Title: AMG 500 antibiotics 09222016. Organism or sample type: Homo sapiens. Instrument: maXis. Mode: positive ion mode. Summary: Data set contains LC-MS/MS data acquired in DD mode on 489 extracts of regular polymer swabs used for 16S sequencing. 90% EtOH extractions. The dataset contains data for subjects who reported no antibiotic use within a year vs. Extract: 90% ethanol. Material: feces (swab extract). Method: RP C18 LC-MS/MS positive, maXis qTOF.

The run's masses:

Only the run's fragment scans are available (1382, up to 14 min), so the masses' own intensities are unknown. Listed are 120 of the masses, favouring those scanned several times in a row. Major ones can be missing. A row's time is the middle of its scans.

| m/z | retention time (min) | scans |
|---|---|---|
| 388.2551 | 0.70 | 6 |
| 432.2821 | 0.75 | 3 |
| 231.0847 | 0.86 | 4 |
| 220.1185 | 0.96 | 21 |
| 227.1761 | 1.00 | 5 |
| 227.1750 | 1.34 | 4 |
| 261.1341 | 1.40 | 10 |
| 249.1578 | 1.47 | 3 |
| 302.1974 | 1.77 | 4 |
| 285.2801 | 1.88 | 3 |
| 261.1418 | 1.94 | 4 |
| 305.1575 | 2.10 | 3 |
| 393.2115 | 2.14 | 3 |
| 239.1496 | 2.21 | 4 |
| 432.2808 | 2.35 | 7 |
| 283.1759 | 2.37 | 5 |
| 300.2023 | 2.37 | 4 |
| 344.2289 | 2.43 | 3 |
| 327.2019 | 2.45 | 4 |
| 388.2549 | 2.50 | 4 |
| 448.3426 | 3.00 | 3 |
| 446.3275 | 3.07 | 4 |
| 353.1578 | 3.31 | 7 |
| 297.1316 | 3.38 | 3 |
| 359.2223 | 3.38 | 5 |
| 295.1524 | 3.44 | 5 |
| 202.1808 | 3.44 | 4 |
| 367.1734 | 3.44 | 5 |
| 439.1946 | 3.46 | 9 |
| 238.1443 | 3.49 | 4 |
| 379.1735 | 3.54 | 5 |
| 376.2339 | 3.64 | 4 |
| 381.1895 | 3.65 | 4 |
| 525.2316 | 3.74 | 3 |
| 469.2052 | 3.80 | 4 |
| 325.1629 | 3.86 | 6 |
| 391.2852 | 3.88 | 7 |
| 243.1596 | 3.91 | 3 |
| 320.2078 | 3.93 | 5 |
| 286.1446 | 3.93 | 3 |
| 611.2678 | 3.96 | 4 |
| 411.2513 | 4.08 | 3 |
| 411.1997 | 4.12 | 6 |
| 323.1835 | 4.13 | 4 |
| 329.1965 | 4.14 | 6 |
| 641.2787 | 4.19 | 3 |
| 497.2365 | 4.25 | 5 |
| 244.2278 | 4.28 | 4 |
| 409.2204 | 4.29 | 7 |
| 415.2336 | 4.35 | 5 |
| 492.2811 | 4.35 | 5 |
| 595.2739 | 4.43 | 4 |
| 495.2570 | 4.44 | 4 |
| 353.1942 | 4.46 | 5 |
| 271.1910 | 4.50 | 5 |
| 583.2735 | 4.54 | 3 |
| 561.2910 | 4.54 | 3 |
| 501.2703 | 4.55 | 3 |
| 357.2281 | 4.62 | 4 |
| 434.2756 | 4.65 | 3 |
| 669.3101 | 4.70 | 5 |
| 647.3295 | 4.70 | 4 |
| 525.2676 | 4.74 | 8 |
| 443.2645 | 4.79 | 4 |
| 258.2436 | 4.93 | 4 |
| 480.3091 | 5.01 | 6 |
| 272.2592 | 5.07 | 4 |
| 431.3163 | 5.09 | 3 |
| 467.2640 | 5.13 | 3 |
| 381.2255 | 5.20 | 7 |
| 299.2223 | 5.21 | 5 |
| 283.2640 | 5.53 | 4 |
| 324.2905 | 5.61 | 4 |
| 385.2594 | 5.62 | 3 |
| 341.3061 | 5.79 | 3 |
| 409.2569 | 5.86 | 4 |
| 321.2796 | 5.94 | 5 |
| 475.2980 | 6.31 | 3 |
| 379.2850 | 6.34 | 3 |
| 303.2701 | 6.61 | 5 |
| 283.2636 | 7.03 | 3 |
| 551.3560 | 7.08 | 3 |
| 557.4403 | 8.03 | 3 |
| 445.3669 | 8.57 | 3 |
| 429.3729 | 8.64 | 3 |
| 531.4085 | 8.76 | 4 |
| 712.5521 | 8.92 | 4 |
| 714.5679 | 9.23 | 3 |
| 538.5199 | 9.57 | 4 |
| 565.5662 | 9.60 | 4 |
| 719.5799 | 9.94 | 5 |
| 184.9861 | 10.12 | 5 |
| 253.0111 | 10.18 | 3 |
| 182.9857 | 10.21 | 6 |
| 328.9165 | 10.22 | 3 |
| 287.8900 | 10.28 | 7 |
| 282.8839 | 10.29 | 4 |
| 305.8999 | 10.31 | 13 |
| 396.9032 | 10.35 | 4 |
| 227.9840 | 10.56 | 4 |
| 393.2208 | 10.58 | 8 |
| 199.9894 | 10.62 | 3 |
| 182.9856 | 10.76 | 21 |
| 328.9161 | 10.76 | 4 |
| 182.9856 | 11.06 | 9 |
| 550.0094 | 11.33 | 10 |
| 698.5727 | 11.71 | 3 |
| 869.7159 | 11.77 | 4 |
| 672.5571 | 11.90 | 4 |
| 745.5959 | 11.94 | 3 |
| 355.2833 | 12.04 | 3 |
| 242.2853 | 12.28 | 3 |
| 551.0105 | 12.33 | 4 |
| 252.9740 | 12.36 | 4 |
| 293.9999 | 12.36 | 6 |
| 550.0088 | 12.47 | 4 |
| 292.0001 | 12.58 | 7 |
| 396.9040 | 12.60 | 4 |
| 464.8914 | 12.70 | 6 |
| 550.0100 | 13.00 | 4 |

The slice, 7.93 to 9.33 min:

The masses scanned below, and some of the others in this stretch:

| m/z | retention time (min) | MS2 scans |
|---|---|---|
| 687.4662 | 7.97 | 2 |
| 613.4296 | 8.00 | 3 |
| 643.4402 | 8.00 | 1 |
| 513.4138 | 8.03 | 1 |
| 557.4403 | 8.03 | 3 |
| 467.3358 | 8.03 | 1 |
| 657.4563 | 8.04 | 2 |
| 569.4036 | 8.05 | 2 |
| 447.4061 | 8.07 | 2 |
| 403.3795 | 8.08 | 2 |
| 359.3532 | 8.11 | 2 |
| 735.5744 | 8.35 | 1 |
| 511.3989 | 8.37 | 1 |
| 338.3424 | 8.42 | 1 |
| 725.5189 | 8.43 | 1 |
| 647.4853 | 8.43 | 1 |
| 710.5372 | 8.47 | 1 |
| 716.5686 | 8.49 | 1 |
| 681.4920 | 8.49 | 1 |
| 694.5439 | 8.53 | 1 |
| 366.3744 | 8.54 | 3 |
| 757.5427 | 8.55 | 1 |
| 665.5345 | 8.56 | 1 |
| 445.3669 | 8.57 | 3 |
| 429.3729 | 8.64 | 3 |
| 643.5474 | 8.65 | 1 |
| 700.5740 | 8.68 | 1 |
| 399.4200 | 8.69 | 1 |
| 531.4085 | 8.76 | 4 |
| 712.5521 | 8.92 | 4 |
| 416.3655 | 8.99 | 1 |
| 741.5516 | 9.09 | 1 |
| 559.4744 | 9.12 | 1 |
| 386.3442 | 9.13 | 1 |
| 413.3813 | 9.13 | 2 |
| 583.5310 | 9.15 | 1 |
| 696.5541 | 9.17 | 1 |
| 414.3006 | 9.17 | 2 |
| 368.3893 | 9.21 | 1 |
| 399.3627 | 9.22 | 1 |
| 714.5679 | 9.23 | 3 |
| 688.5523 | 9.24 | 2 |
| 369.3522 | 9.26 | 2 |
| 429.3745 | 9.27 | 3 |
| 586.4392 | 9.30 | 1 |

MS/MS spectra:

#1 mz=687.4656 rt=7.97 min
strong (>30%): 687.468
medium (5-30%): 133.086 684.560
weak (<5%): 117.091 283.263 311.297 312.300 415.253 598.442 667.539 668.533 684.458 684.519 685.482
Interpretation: Low-mass fragments fit 133.086 C6H13O3+, 117.091 C6H13O2+. Possible markers: 133.086 (polyethylene glycol unit).

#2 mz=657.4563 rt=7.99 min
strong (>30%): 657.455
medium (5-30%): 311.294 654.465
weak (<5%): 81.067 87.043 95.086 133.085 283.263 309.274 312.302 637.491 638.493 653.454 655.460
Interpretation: Likely formula C34H66O10 ([M+Na]+, ion C34H66NaO10+).

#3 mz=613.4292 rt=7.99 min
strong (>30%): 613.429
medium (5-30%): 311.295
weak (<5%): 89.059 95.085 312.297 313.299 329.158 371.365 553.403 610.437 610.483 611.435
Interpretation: Ion formula probably C32H62NaO9+.
Ranked candidates for C32H62O9 [M+Na]+:
- CCCCCCCCCCCCCCCCCC(=O)OCCOCCOCCOCCOCCOCCOC(C)=O (0.36)
- CCCCCCCCCCCCCCCCCC(=O)OCCOCC(OCCO)C1OCC(OCC)C1OCCO (in silico) (0.05)
- not listed (0.59)
Annotated peaks:
- 613.429 C32H62NaO9+ (precursor)
- 329.158 C14H26NaO7+
- 311.295 C20H39O2+
- 95.085 C7H11+

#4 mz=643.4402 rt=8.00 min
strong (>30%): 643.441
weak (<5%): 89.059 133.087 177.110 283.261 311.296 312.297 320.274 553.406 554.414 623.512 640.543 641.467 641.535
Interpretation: Low-mass fragments fit 89.059 C4H9O2+. Possible markers: 89.059 (polyethylene glycol unit).

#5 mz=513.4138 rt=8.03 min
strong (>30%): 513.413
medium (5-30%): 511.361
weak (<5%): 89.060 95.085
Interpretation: Ion formula C28H58NaO6+; adduct and structure open. Another ion of the same compound would help confirm this.

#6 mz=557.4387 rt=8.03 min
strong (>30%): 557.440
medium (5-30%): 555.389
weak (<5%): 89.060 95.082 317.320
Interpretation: Ion formula probably C30H62NaO7+. Another ion of the same compound would help confirm this.

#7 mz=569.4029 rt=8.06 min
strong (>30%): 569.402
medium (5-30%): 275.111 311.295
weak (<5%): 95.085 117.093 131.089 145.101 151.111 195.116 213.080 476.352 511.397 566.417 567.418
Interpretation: Low-mass fragments fit 145.101 C11H13+, 95.085 C7H11+.

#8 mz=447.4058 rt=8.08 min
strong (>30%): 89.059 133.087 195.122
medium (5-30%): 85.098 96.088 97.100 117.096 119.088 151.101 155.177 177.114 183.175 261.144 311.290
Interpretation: Ion formula C26H55O5+; adduct and structure open.

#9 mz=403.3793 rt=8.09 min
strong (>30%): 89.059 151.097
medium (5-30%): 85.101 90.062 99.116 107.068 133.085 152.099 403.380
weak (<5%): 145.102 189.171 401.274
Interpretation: Likely formula C24H50O4 ([M+H]+, ion C24H51O4+). A better scan would help confirm this.
Ranked candidates for C24H50O4 [M+H]+:
- 2-[2-(2-octadecoxyethoxy)ethoxy]ethanol, CCCCCCCCCCCCCCCCCCOCCOCCOCCO (0.31)
- not listed (0.69)
Annotated peaks:
- 403.380 C24H51O4+ (precursor)
- 151.097 C6H15O4+
- 99.116 C7H15+
- 85.101 C6H13+

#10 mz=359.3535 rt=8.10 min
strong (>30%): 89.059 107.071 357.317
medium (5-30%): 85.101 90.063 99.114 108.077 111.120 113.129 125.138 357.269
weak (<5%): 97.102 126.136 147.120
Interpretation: Ion formula probably C22H47O3+. A better scan would help confirm this.
Ranked candidates for C22H46O3 [M+H]+:
- 2-(2-octadecoxyethoxy)ethanol, CCCCCCCCCCCCCCCCCCOCCOCCO (0.14)
- 2-methoxy-3-octadecoxypropan-1-ol, CCCCCCCCCCCCCCCCCCOCC(CO)OC (0.09)
- 1-methoxy-3-octadecoxypropan-2-ol, CCCCCCCCCCCCCCCCCCOCC(O)COC (0.07)
- 2-[2-(16-methylheptadecoxy)ethoxy]ethanol, CC(C)CCCCCCCCCCCCCCCOCCOCCO (0.06)
- 4-octadecoxybutane-1,3-diol, CCCCCCCCCCCCCCCCCCOCC(O)CCO (0.04)
- not listed (0.60)
Annotated peaks:
- 107.071 C4H11O3+
- 97.102 C7H13+
- 85.101 C6H13+

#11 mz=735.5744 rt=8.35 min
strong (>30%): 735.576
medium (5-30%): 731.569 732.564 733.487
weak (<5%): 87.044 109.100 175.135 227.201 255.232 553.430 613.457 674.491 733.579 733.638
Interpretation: Low-mass fragments fit 87.044 C4H7O2+.

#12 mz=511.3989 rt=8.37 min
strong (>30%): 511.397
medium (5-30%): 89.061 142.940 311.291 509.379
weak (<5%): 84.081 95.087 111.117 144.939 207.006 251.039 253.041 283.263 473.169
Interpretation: Low-mass fragments fit 111.117 C8H15+.

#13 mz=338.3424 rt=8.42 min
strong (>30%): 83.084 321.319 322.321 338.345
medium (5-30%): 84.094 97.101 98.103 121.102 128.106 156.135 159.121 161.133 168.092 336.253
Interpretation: Unassigned.

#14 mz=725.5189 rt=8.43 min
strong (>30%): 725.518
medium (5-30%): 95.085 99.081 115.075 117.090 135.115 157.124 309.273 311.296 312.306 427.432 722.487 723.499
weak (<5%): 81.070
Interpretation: Low-mass fragments fit 99.081 C6H11O+, 95.085 C7H11+, 81.070 C6H9+.

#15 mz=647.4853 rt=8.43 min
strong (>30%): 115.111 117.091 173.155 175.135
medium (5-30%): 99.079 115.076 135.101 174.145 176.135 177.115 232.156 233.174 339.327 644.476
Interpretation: Low-mass fragments fit 135.101 C6H15O3+, 117.091 C6H13O2+, 115.111 C7H15O+.

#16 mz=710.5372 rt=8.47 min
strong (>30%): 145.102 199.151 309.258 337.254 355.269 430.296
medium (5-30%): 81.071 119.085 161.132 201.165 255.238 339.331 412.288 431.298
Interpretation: Likely formula C44H71NO6 ([M+H]+, ion C44H72NO6+). Class: Steroids and steroid derivatives.
Ranked candidates for C44H71NO6 [M+H]+:
- CCCCCC=CCC=CCCCCCCCC(=O)OC1CCC2(C)C(CCC3C2CC(=O)C2(C)C(C(C)CCC(=O)NCC(=O)O)CCC32)C1 (in silico) (0.20)
- not listed (0.80)
Annotated peaks:
- 430.296 C26H40NO4+
- 309.258 C23H33+
- 201.165 C15H21+
- 161.132 C12H17+
- 145.102 C11H13+
- 119.085 C9H11+

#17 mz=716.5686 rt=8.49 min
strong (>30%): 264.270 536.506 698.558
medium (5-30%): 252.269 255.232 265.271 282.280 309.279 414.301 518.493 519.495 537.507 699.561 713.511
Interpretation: Ion formula C40H78NO9+; adduct and structure open.

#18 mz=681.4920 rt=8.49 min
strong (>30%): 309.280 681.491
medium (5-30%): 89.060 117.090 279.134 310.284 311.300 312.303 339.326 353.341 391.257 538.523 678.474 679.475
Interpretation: Low-mass fragments fit 89.060 C4H9O2+.

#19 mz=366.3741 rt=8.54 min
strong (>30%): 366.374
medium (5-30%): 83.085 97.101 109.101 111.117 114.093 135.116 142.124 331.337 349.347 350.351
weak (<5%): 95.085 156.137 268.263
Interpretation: Likely formula C24H47NO ([M+H]+, ion C24H48NO+). Class: Fatty Acyls.
Annotated peaks:
- 366.374 C24H48NO+ (precursor)
- 349.347 C24H45O+ (NH3 lost)
- 268.263 C17H34NO+ (C7H14 lost)
- 156.137 C9H18NO+
- 135.116 C10H15+
- 111.117 C8H15+
- 109.101 C8H13+
- 97.101 C7H13+
- 95.085 C7H11+
- 83.085 C6H11+

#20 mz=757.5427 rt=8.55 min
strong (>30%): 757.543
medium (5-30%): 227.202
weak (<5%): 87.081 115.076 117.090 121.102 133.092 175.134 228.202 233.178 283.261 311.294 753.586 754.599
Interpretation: Low-mass fragments fit 115.076 C6H11O2+.

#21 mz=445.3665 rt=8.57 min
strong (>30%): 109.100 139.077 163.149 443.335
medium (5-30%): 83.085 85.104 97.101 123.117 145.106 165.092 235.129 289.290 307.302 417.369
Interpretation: Ion formula C29H49O3+; adduct and structure open. A better scan would help confirm this.

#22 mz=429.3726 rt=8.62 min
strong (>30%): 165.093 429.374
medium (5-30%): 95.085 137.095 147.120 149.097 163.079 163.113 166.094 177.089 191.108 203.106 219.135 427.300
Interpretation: Ion formula C29H49O2+; adduct and structure open. A better scan would help confirm this.

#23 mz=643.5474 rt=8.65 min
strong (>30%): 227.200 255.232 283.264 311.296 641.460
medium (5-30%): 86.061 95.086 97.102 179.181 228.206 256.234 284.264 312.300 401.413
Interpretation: Low-mass fragments fit 97.102 C7H13+.

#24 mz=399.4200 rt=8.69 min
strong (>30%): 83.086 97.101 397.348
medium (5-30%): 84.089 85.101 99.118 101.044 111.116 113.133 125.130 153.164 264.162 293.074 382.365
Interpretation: Ion formula probably C26H55O2+.
Ranked candidates for C26H54O2 [M+H]+:
- 1,2-hexacosanediol, CCCCCCCCCCCCCCCCCCCCCCCCC(O)CO (0.06)
- hexacosane-1,14-diol, CCCCCCCCCCCCC(O)CCCCCCCCCCCCCO (0.06)
- CCCCCCCCCCCC(O)CCCCCCCCCCCCCCO (0.05)
- CCCCCCCCCCCCCCC(O)CCCCCCCCCCCO (0.04)
- hexacosane-1,19-diol, CCCCCCCC(O)CCCCCCCCCCCCCCCCCCO (0.04)
- not listed (0.75)
Annotated peaks:
- 153.164 C11H21+
- 113.133 C8H17+
- 99.118 C7H15+
- 97.101 C7H13+
- 85.101 C6H13+
- 83.086 C6H11+

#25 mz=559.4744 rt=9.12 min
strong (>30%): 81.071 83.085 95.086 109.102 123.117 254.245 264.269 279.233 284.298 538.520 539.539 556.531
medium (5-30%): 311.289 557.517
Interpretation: Low-mass fragments fit 123.117 C9H15+, 109.102 C8H13+, 83.085 C6H11+.

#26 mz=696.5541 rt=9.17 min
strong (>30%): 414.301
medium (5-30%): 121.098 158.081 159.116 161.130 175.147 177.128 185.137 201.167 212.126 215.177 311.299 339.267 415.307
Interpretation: Ion formula probably C44H74NO5+.
Annotated peaks:
- 414.301 C26H40NO3+
- 339.267 C24H35O+
- 177.128 C12H17O+
- 175.147 C13H19+
- 159.116 C12H15+
- 158.081 C7H12NO3+

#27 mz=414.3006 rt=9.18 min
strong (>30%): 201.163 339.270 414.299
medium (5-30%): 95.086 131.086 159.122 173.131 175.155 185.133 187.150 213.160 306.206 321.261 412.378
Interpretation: Ion formula C26H40NO3+; adduct and structure open. May be an in-source fragment.

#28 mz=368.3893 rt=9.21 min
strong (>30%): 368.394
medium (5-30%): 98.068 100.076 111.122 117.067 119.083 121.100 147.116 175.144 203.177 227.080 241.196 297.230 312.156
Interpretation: Low-mass fragments fit 147.116 C11H15+, 100.076 C5H10NO+.

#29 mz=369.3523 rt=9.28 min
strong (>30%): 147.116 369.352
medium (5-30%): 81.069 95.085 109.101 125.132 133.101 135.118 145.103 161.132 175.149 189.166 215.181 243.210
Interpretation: [M+H-H2O]+ of C27H46O; best candidate, uncertain: Cholesterol, CC(C)CCCC(C)C1CCC2C3CC=C4CC(O)CCC4(C)C3CCC12C. Class: Steroids and steroid derivatives.
Ranked candidates for C27H46O [M+H-H2O]+:
- Cholesterol, CC(C)CCCC(C)C1CCC2C3CC=C4CC(O)CCC4(C)C3CCC12C (0.59)
- not listed (0.41)
Annotated peaks:
- 369.352 C27H45+ (precursor)
- 243.210 C18H27+
- 161.132 C12H17+
- 147.116 C11H15+
- 135.118 C10H15+
- 133.101 C10H13+
- 125.132 C9H17+
- 109.101 C8H13+
- 95.085 C7H11+
- 81.069 C6H9+

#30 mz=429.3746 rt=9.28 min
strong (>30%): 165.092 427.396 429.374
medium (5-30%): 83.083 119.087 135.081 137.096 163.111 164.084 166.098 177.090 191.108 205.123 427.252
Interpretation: Ion formula probably C29H49O2+.
Annotated peaks:
- 429.374 C29H49O2+ (precursor)
- 205.123 C13H17O2+
- 165.092 C10H13O2+
- 163.111 C11H15O+
- 137.096 C9H13O+
- 135.081 C9H11O+
- 119.087 C9H11+

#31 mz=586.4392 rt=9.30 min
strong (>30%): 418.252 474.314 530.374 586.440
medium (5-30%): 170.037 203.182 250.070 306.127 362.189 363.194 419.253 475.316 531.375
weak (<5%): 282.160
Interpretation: Likely formula C36H60NO3P ([M+H]+, ion C36H61NO3P+).

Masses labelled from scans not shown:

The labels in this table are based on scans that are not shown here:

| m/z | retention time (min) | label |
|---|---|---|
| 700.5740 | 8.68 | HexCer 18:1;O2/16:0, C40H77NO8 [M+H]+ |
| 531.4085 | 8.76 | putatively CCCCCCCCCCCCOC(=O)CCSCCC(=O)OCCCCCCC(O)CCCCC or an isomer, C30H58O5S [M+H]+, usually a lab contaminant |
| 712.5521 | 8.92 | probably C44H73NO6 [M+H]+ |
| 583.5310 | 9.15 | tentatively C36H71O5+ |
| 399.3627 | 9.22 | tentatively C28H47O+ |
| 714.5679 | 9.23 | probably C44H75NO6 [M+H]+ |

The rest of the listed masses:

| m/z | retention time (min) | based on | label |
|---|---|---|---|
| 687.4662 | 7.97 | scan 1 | unlabelled |
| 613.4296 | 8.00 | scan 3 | tentatively C32H62NaO9+ |
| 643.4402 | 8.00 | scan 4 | unlabelled |
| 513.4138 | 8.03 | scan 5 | probably C28H58NaO6+ |
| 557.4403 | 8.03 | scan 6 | tentatively C30H62NaO7+ |
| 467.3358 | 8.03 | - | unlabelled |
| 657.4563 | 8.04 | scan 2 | probably C34H66O10 [M+Na]+ |
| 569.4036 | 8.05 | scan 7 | unlabelled |
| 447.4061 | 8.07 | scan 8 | probably C26H55O5+ |
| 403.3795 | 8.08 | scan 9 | probably C24H50O4 [M+H]+ |
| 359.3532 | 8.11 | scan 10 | tentatively C22H47O3+ |
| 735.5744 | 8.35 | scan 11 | unlabelled |
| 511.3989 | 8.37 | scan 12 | unlabelled |
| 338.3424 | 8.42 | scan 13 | unlabelled |
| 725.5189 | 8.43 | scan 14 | unlabelled |
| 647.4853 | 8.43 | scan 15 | unlabelled |
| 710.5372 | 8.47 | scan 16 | probably C44H71NO6 [M+H]+ |
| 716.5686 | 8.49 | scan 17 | probably C40H78NO9+ |
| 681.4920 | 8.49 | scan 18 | unlabelled |
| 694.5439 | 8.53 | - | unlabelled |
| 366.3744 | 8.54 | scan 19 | probably C24H47NO [M+H]+ |
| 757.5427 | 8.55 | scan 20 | unlabelled |
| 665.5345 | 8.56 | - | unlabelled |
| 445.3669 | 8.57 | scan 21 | probably C29H49O3+ |
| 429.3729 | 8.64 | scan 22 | probably C29H49O2+ |
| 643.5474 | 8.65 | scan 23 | unlabelled |
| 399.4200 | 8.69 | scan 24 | tentatively C26H55O2+ |
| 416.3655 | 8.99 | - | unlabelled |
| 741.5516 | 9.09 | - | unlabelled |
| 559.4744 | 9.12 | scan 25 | unlabelled |
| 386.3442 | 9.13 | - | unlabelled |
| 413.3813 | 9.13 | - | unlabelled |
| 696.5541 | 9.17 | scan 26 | tentatively C44H74NO5+ |
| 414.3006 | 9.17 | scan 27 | probably C26H40NO3+ |
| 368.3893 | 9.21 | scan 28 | unlabelled |
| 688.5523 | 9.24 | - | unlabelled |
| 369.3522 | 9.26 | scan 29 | tentatively Cholesterol, C27H46O [M+H-H2O]+ |
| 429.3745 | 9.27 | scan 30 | tentatively C29H49O2+ |
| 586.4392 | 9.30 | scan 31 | probably C36H60NO3P [M+H]+ |